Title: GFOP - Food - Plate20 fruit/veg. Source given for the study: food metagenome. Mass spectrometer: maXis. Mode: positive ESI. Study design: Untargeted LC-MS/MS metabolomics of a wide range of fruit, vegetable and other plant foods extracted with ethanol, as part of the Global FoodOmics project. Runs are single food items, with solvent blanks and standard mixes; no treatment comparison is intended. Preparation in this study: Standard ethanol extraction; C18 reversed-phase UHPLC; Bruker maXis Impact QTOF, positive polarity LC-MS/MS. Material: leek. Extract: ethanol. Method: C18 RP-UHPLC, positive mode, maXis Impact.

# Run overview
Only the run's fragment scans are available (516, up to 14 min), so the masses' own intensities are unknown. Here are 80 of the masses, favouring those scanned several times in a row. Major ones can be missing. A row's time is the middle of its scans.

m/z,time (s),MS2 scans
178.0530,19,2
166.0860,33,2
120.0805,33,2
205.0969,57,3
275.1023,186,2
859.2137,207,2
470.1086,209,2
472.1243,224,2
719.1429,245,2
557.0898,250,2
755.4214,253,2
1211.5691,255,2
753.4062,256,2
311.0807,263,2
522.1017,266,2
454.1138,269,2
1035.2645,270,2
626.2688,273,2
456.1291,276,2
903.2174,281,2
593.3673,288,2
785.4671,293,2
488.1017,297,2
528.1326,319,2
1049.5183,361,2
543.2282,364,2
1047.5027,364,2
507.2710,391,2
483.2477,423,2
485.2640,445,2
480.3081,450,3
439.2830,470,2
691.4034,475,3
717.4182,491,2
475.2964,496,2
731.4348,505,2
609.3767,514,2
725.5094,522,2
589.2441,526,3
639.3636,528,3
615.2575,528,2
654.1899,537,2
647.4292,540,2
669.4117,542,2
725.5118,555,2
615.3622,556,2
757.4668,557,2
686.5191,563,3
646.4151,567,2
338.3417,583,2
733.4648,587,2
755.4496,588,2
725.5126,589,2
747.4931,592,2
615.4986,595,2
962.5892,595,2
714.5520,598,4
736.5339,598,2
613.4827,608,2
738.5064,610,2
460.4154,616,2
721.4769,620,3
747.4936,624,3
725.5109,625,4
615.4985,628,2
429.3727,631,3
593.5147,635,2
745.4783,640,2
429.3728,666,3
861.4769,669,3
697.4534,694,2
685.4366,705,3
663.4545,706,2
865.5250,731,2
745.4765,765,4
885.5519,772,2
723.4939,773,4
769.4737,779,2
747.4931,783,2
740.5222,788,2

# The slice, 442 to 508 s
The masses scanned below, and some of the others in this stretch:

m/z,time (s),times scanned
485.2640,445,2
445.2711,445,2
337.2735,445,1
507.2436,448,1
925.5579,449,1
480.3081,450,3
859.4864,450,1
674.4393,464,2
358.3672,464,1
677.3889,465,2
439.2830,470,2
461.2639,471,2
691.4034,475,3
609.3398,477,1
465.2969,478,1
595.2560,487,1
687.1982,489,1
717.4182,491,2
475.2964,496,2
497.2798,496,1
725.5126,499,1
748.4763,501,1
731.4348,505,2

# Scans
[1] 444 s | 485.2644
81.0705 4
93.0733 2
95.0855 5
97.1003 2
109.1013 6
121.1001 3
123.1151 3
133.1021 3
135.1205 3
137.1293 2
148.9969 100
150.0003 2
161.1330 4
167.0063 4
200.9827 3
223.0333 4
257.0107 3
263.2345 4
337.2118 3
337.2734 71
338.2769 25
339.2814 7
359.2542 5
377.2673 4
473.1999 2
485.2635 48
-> Tentatively CCCCCC=CCC=CCCCCCCCC(=O)OCC(O)COP(=O)(O)OCC or a related isomer (C23H43O7P, [M+Na]+). Confidence 0.52. Class: Glycerophospholipids.
Candidates for C23H43O7P [M+Na]+, with the chance of each: CCCCCC=CCC=CCCCCCCCC(=O)OCC(O)COP(=O)(O)OCC, p=0.35; CCCCCC=CCC=CCCCCCCCC(=O)OCC(O)COP(=O)(OC)OC (in silico), p=0.07; something else, p=0.58
Peaks: 485.2635: C23H43NaO7P+ precursor; 377.2673: C23H37O4+; 359.2542: C21H36NaO3+ (C2H7O4P lost); 337.2734: C21H37O3+ (C2H6NaO4P lost); 263.2345: C16H32NaO+; 223.0333: C5H13NaO6P+; 161.1330: C12H17+; 148.9969: C2H7NaO4P+; 109.1013: C8H13+; 95.0855: C7H11+

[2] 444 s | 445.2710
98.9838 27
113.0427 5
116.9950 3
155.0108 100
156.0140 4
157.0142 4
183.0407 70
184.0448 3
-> Tentative composition C23H42O6P+. This ion alone may not settle the call. Confidence 0.77.
Peaks: 183.0407: C5H12O5P+; 155.0108: C3H8O5P+; 98.9838: H4O4P+

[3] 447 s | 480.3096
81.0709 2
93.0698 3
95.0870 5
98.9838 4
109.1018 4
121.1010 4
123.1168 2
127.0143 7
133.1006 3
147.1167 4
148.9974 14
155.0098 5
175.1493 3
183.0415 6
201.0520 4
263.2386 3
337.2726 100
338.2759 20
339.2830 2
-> Likely formula C23H43O7P ([M+NH4]+, ion C23H47NO7P+). Confidence 0.97. Class: Glycerophospholipids.
Candidates for C23H43O7P [M+NH4]+, with the chance of each: CCCCCC=CCC=CCCCCCCCC(=O)OCC(O)COP(=O)(O)OCC, p=0.45; CCCCCC=CCC=CCCCCCCCC(=O)OCC(O)COP(=O)(OC)OC (in silico), p=0.06; something else, p=0.49
Peaks: 337.2726: C21H37O3+; 201.0520: C5H14O6P+; 183.0415: C5H12O5P+; 155.0098: C3H8O5P+; 127.0143: C2H8O4P+; 121.1010: C9H13+; 98.9838: H4O4P+

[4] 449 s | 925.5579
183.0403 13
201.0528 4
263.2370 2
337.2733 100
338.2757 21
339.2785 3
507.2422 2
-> Comes out with scan 3, and together they fit one molecule, C23H43O7P, as [M+NH4]+ there and [2M+H]+ here. The ion is then C46H87O14P2+.
Peaks: 337.2733: C21H37O3+; 201.0528: C5H14O6P+

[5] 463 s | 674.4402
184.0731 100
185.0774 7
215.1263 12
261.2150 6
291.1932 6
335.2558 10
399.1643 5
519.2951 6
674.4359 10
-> Tentatively the lipid PS O-29:3 (C35H64NO9P, [M+H]+). Confidence 0.53.
Peaks: 674.4359: C35H65NO9P+ precursor; 184.0731: C5H15NO4P+

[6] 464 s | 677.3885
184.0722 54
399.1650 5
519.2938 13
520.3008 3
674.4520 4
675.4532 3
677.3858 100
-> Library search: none. Candidate ion formulas, none certain: C37H57O11+ 0.47.

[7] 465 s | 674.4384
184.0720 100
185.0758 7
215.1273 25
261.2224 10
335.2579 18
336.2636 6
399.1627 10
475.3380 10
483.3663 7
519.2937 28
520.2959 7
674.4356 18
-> Tentatively the lipid PS O-29:3 (C35H64NO9P, [M+H]+). Confidence 0.52.
Peaks: 674.4356: C35H65NO9P+ precursor; 519.2937: C25H46NO8P+•; 483.3663: C28H51O6+ (C7H14NO3P lost); 335.2579: C21H35O3+; 215.1273: C11H19O4+

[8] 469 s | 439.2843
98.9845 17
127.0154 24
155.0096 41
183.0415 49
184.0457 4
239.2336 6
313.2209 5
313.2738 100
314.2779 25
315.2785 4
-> Tentatively CCCCCCCCCCCCCCCC(=O)OCC(O)COP(=O)(O)OCC or a related isomer (C21H43O7P, [M+H]+). Confidence 0.69. Class: Glycerophospholipids.
Peaks: 313.2738: C19H37O3+ (C2H7O4P lost); 183.0415: C5H12O5P+; 155.0096: C3H8O5P+; 127.0154: C2H8O4P+; 98.9845: H4O4P+

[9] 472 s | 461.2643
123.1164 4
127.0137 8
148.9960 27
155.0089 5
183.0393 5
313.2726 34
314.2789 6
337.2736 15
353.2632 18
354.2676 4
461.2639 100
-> Appears at about the same time as scan 8, and the two masses fit one molecule, C21H43O7P, as [M+H]+ there and [M+Na]+ here. So this ion is probably C21H43NaO7P+.

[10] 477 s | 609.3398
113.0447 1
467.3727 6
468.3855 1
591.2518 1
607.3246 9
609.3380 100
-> Ion formula C34H50NaO8+; adduct and structure open. This ion alone may not settle the call.

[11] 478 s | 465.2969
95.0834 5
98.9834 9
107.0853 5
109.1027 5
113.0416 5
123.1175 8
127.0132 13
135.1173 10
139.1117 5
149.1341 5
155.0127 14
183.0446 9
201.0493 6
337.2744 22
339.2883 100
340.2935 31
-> Likely formula C23H45O7P ([M+H]+, ion C23H46O7P+). Confidence 0.96.
Candidates for C23H45O7P [M+H]+, with the chance of each: CCCCCCCCC=CCCCCCCCC(=O)OCC(O)COP(=O)(O)OCC, p=0.48; CCCCCCCCC=CCCCCCCCC(=O)OCC(O)COP(=O)(OC)OC, p=0.19; something else, p=0.33
Peaks: 339.2883: C21H39O3+ (C2H7O4P lost); 337.2744: C21H37O3+; 139.1117: C9H15O+; 135.1173: C10H15+; 123.1175: C9H15+; 107.0853: C8H11+; 98.9834: H4O4P+

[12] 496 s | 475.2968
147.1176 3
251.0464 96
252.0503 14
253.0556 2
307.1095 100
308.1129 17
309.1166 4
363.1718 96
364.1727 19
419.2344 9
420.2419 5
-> Likely formula C28H43O4P ([M+H]+, ion C28H44O4P+). Confidence 0.90. Class: Organic phosphoric acids and derivatives.
Peaks: 419.2344: C24H36O4P+ (C4H8 lost); 363.1718: C20H28O4P+ (C8H16 lost); 307.1095: C16H20O4P+ (C12H24 lost); 251.0464: C12H12O4P+

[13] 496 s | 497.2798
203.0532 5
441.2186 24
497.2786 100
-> Elutes with scan 12, and the two masses fit one molecule, C28H43O4P, as [M+H]+ there and [M+Na]+ here. That would make the ion C28H43NaO4P+.

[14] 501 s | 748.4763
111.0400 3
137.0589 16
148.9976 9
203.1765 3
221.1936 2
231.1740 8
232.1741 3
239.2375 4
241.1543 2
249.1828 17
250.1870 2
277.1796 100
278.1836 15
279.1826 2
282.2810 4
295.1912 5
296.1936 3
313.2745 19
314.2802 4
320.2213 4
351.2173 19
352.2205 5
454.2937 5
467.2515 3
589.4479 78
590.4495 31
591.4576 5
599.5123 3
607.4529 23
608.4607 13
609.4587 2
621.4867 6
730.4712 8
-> Tentative composition C38H71NO11P+.
Peaks: 454.2937: C21H45NO7P+; 351.2173: C20H31O5+; 313.2745: C19H37O3+; 295.1912: C17H27O4+; 277.1796: C17H25O3+; 239.2375: C16H31O+; 231.1740: C16H23O+; 137.0589: C8H9O2+

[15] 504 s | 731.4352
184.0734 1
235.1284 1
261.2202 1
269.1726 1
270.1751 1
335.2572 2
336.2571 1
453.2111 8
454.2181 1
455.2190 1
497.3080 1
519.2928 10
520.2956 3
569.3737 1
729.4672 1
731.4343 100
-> Tentative composition C39H64NaO11+. Confidence 0.51.
Peaks: 731.4343: C39H64NaO11+ precursor; 453.2111: C23H33O9+; 335.2572: C21H35O3+; 269.1726: C13H26NaO4+; 261.2202: C18H29O+

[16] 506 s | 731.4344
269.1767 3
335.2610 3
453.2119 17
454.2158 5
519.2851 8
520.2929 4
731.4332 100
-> Tentative composition C39H64NaO11+.

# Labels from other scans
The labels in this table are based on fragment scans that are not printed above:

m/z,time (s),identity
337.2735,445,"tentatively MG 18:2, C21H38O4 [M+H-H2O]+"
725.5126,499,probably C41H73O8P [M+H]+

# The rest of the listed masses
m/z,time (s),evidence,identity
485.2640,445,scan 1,"tentatively CCCCCC=CCC=CCCCCCCCC(=O)OCC(O)COP(=O)(O)OCC or an isomer, C23H43O7P [M+Na]+"
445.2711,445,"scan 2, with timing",probably [M+H-H2O]+ of the molecule that gives 480.3081 (C23H43O7P)
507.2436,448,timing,probably [M+2Na-H]+ of the molecule that gives 480.3081 (C23H43O7P)
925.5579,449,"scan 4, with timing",probably [2M+H]+ of the molecule that gives 480.3081 (C23H43O7P)
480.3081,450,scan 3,probably C23H43O7P [M+NH4]+
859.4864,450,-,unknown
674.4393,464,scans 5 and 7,"tentatively PS O-29:3, C35H64NO9P [M+H]+"
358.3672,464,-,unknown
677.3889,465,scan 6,unknown
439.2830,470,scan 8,"tentatively CCCCCCCCCCCCCCCC(=O)OCC(O)COP(=O)(O)OCC or an isomer, C21H43O7P [M+H]+"
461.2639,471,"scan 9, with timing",probably [M+Na]+ of the molecule that gives 439.2830 (tentatively CCCCCCCCCCCCCCCC(=O)OCC(O)COP(=O)(O)OCC or an isomer)
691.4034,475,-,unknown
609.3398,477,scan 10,probably C34H50NaO8+
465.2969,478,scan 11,probably C23H45O7P [M+H]+
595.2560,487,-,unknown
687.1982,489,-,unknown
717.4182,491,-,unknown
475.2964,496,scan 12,probably C28H43O4P [M+H]+
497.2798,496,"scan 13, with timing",probably [M+Na]+ of the molecule that gives 475.2964 (C28H43O4P)
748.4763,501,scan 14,tentatively C38H71NO11P+
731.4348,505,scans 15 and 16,tentatively C39H64NaO11+

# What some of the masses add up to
- At 450 s, 4 masses probably come from one molecule, C23H43O7P: 480.3081 [M+NH4]+, 445.2711 [M+H-H2O]+, 507.2436 [M+2Na-H]+ and 925.5579 [2M+H]+.
- At 470 s, 2 masses probably come from one molecule, tentatively CCCCCCCCCCCCCCCC(=O)OCC(O)COP(=O)(O)OCC or an isomer (C21H43O7P): 439.2830 [M+H]+ and 461.2639 [M+Na]+.
- At 496 s, 2 masses probably come from one molecule, C28H43O4P: 475.2964 [M+H]+ and 497.2798 [M+Na]+.